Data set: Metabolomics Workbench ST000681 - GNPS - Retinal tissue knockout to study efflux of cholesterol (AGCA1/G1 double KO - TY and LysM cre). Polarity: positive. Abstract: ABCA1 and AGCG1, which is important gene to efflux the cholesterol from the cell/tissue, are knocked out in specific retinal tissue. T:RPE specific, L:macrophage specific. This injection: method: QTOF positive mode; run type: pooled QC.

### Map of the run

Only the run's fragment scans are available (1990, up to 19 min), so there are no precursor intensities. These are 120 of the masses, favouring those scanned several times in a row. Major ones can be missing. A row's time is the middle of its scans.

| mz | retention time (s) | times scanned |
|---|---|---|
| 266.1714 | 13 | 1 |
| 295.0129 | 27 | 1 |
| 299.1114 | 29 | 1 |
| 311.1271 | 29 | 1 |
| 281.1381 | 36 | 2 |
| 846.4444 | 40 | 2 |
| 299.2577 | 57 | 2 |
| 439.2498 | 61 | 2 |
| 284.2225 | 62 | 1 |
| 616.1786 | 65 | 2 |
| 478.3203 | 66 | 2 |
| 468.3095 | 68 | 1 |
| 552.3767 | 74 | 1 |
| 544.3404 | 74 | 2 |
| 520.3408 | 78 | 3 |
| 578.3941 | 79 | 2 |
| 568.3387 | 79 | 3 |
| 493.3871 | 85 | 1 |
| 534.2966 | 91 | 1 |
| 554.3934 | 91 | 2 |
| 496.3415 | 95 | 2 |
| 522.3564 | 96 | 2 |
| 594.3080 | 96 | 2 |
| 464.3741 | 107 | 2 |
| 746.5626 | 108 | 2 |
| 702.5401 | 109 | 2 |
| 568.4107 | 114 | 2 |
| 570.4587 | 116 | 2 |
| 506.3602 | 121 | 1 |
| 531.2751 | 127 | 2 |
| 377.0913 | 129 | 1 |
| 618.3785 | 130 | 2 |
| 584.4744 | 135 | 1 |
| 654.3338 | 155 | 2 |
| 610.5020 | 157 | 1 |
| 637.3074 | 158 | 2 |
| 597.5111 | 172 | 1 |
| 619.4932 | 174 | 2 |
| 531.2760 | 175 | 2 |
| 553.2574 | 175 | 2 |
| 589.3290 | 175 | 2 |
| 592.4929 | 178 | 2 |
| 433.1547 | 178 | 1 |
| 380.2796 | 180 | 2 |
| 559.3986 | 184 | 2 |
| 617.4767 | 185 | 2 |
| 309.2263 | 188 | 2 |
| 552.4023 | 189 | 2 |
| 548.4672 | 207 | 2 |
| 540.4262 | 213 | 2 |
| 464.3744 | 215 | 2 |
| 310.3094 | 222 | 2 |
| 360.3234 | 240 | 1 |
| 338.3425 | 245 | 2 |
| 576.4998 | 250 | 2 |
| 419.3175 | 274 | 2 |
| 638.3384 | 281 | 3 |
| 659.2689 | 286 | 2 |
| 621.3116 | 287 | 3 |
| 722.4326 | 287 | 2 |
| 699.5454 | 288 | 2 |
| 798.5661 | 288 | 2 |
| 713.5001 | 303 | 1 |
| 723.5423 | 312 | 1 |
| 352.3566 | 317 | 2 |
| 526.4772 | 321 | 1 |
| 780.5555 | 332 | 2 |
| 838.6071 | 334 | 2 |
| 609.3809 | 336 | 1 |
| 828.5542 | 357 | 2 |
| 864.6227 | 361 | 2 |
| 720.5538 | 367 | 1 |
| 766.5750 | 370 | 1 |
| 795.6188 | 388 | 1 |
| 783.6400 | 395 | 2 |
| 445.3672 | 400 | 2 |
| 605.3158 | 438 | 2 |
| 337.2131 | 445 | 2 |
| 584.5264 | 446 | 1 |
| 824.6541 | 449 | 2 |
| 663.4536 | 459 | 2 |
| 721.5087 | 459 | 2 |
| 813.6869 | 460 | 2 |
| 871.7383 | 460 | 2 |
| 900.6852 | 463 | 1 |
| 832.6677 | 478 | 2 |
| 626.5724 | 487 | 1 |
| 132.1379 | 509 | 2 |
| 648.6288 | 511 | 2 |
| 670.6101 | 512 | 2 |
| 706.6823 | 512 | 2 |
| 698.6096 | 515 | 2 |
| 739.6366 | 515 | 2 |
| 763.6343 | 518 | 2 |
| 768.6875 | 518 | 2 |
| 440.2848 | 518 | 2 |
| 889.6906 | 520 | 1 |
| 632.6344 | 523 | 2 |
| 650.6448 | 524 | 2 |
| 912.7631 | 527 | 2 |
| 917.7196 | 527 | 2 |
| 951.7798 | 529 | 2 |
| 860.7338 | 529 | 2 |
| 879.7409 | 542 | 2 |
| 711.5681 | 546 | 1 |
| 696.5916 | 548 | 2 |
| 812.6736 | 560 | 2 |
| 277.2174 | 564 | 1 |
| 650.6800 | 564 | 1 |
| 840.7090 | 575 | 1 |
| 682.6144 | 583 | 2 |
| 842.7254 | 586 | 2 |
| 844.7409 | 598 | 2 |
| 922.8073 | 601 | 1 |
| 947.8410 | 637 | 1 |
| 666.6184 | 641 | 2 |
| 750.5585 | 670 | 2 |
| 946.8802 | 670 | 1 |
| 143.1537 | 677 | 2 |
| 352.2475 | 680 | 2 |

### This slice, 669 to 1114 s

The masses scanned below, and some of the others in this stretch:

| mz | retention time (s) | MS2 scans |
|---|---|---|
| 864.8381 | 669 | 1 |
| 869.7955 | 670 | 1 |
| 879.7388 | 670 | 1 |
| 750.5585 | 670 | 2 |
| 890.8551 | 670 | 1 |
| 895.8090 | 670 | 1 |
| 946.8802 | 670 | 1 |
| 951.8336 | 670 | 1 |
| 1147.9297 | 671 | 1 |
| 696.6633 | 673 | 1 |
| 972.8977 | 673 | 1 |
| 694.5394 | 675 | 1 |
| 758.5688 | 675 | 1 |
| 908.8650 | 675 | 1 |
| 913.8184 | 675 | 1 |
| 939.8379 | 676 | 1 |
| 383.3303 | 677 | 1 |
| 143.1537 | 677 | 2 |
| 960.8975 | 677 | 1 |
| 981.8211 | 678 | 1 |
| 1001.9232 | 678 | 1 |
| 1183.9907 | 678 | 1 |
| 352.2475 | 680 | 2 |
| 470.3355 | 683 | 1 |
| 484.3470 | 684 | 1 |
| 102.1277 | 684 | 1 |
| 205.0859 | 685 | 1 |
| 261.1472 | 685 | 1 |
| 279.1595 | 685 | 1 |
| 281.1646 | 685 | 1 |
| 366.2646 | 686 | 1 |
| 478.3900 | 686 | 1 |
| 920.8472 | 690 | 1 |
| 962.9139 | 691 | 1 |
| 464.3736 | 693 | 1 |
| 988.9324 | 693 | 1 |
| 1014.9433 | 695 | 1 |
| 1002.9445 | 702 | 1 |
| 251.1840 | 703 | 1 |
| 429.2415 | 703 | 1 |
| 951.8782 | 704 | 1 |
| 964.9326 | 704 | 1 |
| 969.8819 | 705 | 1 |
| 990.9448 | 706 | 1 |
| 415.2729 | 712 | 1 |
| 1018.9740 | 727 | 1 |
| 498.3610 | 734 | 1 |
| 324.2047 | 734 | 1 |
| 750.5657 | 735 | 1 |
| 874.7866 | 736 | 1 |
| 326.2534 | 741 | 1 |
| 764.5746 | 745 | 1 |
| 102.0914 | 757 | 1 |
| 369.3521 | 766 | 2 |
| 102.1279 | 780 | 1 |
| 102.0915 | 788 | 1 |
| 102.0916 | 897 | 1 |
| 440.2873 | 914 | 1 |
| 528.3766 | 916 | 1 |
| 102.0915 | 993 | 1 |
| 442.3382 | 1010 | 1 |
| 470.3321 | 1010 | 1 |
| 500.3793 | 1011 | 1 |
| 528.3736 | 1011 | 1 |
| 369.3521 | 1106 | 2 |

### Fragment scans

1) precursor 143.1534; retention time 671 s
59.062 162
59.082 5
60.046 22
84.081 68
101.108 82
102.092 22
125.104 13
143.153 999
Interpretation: Ion C8H19N2+, likely [M+H]+ of C8H18N2; structure open.

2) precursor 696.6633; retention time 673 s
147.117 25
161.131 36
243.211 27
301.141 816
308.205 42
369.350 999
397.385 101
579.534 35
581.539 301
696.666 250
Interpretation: Fragments are those of a cholesteryl ester. Mass fits CE 20:1, C47H82O2, as [M+NH4]+.

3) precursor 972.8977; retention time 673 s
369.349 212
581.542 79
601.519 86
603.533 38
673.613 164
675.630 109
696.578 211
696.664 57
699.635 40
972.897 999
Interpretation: Ion formula C62H118NO6+; adduct and structure open.

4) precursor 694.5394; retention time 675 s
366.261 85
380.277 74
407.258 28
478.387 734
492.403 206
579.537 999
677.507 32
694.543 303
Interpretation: Tentative composition C37H77NO8P+.

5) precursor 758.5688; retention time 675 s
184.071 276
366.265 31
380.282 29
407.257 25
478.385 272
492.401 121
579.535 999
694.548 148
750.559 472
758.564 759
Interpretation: Precursor loses CH2O2 + H2O to 694.548. Tentative composition C42H81NO8P+. A better scan would help confirm this. Estimated probability 0.79.

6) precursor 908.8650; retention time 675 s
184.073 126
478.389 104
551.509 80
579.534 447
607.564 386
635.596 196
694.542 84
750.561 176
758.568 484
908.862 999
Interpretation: Ion formula C57H114NO6+; adduct and structure open. Estimated probability 0.97. Class: Glycerolipids.

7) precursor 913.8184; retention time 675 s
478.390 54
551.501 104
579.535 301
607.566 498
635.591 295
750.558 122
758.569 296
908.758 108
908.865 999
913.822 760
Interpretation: Ion formula C57H110NaO6+; adduct and structure open.

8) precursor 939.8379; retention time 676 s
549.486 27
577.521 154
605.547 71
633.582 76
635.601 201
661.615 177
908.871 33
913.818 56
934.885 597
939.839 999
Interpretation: Tentative composition C61H111O6+. A better scan would help confirm this.

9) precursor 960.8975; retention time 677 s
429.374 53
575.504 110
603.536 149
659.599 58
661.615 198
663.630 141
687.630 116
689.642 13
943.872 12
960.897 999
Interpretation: triacylglycerol; TG 58:2; C61H114O6; [M+NH4]+.

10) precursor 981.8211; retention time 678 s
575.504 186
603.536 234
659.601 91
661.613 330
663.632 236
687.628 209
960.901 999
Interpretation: Elutes with scan 9, and the two masses fit one molecule, C61H114O6, as [M+NH4]+ there and [M+K]+ here. That would make the ion C61H114KO6+.

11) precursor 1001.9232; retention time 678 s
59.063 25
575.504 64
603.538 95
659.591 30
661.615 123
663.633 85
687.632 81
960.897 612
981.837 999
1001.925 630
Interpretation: Ion formula C63H121N2O6+; adduct and structure open. This ion alone may not settle the call.

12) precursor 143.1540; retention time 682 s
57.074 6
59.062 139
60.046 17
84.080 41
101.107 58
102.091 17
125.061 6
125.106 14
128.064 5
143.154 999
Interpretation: Precursor loses C3H6 to 101.107, C3H9N to 84.080. Ion C8H19N2+, likely [M+H]+ of C8H18N2; structure open.

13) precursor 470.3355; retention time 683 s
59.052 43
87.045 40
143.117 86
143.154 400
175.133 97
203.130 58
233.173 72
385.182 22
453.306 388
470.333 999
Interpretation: Precursor loses NH3 to 453.306. Fragments with one fitting formula: 143.154 C8H19N2+, 87.045 C4H7O2+. Tentative formulas, best first: C23H44N5O5+ 0.37; C26H45N3NaO3+ 0.19.

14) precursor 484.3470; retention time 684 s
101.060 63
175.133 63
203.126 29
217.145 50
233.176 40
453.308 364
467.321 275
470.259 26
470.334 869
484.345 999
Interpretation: Precursor loses NH3 to 467.321. Fragments with one fitting formula: 101.060 C5H9O2+.

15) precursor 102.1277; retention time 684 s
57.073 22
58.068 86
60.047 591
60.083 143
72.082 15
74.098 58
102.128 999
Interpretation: Tentative composition C6H16N+.

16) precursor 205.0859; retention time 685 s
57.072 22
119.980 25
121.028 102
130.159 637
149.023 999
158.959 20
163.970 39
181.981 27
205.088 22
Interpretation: Ion formula C12H13O3+; adduct and structure open. Estimated probability 0.95. Class: Benzene and substituted derivatives. May be an in-source fragment.

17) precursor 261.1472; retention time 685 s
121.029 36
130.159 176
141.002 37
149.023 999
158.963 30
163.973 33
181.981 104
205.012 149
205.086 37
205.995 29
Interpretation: Ion formula C16H21O3+; adduct and structure open. This ion alone may not settle the call. Estimated probability 0.91.

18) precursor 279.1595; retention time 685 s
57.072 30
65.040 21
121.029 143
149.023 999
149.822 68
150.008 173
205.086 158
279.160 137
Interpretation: Ion C16H23O4+, likely [M+H]+ of C16H22O4; structure open. Estimated probability 0.96.

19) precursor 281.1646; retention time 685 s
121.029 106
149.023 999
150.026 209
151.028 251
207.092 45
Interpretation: Ion C16H23O4+, likely [M+H]+ of C16H22O4; structure open. Estimated probability 0.79. Class: Benzene and substituted derivatives. What was isolated is the M+2 isotope of that ion.

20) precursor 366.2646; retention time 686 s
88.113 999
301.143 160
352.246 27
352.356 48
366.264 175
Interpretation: Fragments with one fitting formula: 88.113 C5H14N+. Tentative formulas, best first: C21H36NO4+ 0.54. The first would be C21H35NO4 as [M+H]+.

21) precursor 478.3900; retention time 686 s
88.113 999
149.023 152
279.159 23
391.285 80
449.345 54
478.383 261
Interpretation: Tentative composition C29H52NO4+. The call may need more than this one scan. Estimated probability 0.66.

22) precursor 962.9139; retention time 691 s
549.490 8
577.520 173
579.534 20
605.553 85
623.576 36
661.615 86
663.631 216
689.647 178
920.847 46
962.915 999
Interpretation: [M+NH4]+ of TG 58:1, C61H116O6 (rule-based lipid annotation).

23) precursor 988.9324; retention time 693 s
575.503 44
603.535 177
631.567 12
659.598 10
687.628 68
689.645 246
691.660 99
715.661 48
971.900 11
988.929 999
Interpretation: triacylglycerol; TG 60:2; C63H118O6; [M+NH4]+.

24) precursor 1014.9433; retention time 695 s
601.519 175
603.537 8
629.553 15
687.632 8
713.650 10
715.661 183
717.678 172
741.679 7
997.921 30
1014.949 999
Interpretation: triacylglycerol; TG 62:3; C65H120O6; [M+NH4]+. Sum composition; the individual chains are not resolved.

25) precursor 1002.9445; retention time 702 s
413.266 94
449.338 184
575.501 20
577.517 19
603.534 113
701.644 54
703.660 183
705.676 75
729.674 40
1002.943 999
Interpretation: Lipid: TG 61:2 (C64H120O6, [M+NH4]+).

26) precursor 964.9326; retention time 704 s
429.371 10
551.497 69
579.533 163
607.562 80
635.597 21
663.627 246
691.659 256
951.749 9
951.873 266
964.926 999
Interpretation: Lipid: TG 58:0 (C61H118O6, [M+NH4]+).

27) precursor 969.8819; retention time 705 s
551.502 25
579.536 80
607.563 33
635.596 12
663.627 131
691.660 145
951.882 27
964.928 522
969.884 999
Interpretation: Appears at about the same time as scan 26, and the two masses fit one molecule, C61H118O6, as [M+NH4]+ there and [M+Na]+ here. That would make the ion C61H118NaO6+.

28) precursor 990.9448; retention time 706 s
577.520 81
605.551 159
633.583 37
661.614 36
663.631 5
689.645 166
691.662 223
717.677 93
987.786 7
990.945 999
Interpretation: Lipid: TG 60:1 (C63H120O6, [M+NH4]+).

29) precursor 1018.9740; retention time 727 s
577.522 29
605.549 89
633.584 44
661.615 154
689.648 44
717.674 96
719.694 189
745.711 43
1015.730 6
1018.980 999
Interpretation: triacylglycerol; TG 62:1; C65H124O6; [M+NH4]+.

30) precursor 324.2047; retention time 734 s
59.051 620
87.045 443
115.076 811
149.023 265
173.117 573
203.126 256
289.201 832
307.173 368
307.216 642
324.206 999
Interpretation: Fragments with one fitting formula: 115.076 C6H11O2+.

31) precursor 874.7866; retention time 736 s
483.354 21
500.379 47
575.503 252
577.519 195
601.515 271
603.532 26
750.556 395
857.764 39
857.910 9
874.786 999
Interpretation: Lipid: TG 52:3 (C55H100O6, [M+NH4]+).

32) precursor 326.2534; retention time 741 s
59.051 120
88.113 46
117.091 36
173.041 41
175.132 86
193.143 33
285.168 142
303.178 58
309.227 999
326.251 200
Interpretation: Ion C15H36NO6+, likely [M+NH4]+ of C15H32O6; structure open. Estimated probability 0.83.
Structure candidates for C15H32O6 [M+NH4]+, most likely first:
  OCCCOCCCOCCCOCCCOCCCO: 34%
  PPG (5), CC(O)COC(C)COC(C)COC(C)COC(C)CO: 10%
  CC(O)COCC(C)OC(C)COCC(C)OC(C)CO: 7%
  other: 49%

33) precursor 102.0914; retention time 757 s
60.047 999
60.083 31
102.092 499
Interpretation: Tentative composition C5H12NO+. Some main peaks are unassigned, so the spectrum may be mixed.

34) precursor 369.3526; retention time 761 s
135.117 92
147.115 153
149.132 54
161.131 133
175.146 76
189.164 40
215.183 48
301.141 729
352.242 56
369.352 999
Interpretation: Ion formula C27H45+; adduct and structure open. A better scan would help confirm this.

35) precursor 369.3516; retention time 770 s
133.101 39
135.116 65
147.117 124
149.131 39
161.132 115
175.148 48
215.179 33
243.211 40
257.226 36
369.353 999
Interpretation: Ion formula C27H45+; adduct and structure open. Estimated probability 1.00. Class: Steroids and steroid derivatives.

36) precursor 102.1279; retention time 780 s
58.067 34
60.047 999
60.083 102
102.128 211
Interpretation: Tentative composition C6H16N+. Some main peaks are unassigned, so the spectrum may be mixed.

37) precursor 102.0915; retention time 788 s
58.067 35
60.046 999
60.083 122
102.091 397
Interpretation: Tentative composition C5H12NO+. Some main peaks are unassigned, so the spectrum may be mixed.

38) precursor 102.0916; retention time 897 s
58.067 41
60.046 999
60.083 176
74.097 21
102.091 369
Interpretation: Tentative composition C5H12NO+. Some main peaks are unassigned, so the spectrum may be mixed.

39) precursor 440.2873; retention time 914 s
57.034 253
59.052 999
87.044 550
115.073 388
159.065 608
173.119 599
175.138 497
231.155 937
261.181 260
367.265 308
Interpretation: Fragments with one fitting formula: 87.044 C4H7O2+, 57.034 C3H5O+.

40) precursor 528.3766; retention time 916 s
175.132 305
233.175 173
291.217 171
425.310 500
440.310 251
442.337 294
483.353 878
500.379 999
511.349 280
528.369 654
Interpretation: Precursor loses NH3 to 511.349, CO to 500.379, CH3NO to 483.353.

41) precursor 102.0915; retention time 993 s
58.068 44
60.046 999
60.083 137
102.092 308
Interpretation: Tentative composition C5H12NO+. Some main peaks are unassigned, so the spectrum may be mixed.

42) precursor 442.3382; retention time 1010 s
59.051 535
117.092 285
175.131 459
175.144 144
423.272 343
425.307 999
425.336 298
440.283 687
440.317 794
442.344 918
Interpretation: Fragments with one fitting formula: 117.092 C6H13O2+.

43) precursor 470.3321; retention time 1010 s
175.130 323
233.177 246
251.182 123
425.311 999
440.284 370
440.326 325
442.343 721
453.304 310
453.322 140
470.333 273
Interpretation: Precursor loses NH3 to 453.304, CH3NO to 425.311.

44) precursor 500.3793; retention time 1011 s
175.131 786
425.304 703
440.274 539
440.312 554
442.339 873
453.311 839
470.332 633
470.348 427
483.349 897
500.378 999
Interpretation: Tentative composition C24H54NO9+. The call may need more than this one scan.

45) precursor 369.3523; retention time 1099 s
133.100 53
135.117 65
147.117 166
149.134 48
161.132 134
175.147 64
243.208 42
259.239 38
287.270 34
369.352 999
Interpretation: Ion formula C27H45+; adduct and structure open. Estimated probability 1.00.

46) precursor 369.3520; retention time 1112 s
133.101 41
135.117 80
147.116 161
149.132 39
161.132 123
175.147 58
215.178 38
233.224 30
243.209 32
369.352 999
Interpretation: Ion formula C27H45+; adduct and structure open. Estimated probability 1.00.

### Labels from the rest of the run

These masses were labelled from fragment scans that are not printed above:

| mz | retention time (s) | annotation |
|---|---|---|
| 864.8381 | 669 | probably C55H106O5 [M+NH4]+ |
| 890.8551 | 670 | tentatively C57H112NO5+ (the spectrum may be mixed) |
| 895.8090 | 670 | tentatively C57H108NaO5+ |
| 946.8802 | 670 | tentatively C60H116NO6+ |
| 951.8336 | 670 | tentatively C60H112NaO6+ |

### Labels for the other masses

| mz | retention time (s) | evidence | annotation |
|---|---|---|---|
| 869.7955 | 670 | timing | probably [M+Na]+ of the molecule that gives 864.8381 (C55H106O5) |
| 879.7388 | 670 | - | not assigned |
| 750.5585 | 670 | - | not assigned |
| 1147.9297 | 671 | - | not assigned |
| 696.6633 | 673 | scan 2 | CE 20:1, C47H82O2 [M+NH4]+ |
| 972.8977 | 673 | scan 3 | probably C62H118NO6+ |
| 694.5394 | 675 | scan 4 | tentatively C37H77NO8P+ |
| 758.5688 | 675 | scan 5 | tentatively C42H81NO8P+ |
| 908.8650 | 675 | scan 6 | C57H114NO6+ |
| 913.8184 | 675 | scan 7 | probably C57H110NaO6+ |
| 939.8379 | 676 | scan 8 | tentatively C61H111O6+ |
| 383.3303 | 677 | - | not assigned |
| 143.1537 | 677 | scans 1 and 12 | probably C8H18N2 [M+H]+ |
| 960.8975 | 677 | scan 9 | TG 58:2, C61H114O6 [M+NH4]+ |
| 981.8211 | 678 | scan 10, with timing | probably [M+K]+ of the molecule that gives 960.8975 (TG 58:2) |
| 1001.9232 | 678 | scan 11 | probably C63H121N2O6+ |
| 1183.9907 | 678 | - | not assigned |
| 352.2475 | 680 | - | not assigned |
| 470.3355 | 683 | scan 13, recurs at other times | not assigned (perhaps background, or a peak's tail) |
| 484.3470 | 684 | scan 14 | not assigned |
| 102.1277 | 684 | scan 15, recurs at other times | tentatively C6H16N+ (perhaps background, or a peak's tail) |
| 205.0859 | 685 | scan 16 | C12H13O3+ |
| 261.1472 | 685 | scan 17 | probably C16H21O3+ |
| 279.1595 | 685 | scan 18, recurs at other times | probably C16H22O4 [M+H]+ (perhaps background, or a peak's tail) |
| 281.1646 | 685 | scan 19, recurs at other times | perhaps an isotope peak of C16H23O4+ (perhaps background, or a peak's tail) |
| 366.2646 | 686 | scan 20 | not assigned |
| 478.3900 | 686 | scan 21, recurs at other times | tentatively C29H52NO4+ (perhaps background, or a peak's tail) |
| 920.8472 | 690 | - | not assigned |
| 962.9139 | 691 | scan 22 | TG 58:1, C61H116O6 [M+NH4]+ |
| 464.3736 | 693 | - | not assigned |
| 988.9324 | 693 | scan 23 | TG 60:2, C63H118O6 [M+NH4]+ |
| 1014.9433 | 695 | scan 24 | TG 62:3, C65H120O6 [M+NH4]+ |
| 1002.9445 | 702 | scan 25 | TG 61:2, C64H120O6 [M+NH4]+ |
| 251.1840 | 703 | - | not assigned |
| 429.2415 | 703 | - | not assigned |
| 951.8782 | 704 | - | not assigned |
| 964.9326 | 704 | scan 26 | TG 58:0, C61H118O6 [M+NH4]+ |
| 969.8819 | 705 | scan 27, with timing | probably [M+Na]+ of the molecule that gives 964.9326 (TG 58:0) |
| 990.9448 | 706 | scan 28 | TG 60:1, C63H120O6 [M+NH4]+ |
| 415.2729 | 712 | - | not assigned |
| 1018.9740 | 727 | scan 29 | TG 62:1, C65H124O6 [M+NH4]+ |
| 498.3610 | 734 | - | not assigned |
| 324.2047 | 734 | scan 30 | not assigned |
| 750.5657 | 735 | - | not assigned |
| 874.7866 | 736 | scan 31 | TG 52:3, C55H100O6 [M+NH4]+ |
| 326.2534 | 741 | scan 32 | probably C15H32O6 [M+NH4]+ |
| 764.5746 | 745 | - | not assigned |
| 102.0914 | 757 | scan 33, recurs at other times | tentatively C5H12NO+ (the spectrum may be mixed) (perhaps background, or a peak's tail) |
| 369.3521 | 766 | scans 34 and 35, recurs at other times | probably C27H45+ (perhaps background, or a peak's tail) |
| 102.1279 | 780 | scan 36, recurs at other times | tentatively C6H16N+ (the spectrum may be mixed) (perhaps background, or a peak's tail) |
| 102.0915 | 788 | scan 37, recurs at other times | tentatively C5H12NO+ (the spectrum may be mixed) (perhaps background, or a peak's tail) |
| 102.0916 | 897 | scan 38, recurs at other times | tentatively C5H12NO+ (the spectrum may be mixed) (perhaps background, or a peak's tail) |
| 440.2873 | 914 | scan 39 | not assigned |
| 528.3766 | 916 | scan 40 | not assigned |
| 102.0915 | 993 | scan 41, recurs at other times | tentatively C5H12NO+ (the spectrum may be mixed) (perhaps background, or a peak's tail) |
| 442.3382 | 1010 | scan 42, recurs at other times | not assigned (perhaps background, or a peak's tail) |
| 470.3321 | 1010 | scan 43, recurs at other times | not assigned (perhaps background, or a peak's tail) |
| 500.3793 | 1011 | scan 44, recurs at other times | tentatively C24H54NO9+ (perhaps background, or a peak's tail) |
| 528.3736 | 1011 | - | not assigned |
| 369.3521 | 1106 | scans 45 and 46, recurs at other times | C27H45+ (perhaps background, or a peak's tail) |

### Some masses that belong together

- At 669 s, 2 masses probably come from one molecule, C55H106O5: 864.8381 [M+NH4]+ and 869.7955 [M+Na]+.
- At 677 s, 2 masses probably come from one molecule, TG 58:2 (C61H114O6): 960.8975 [M+NH4]+ and 981.8211 [M+K]+.
- At 704 s, 2 masses probably come from one molecule, TG 58:0 (C61H118O6): 964.9326 [M+NH4]+ and 969.8819 [M+Na]+.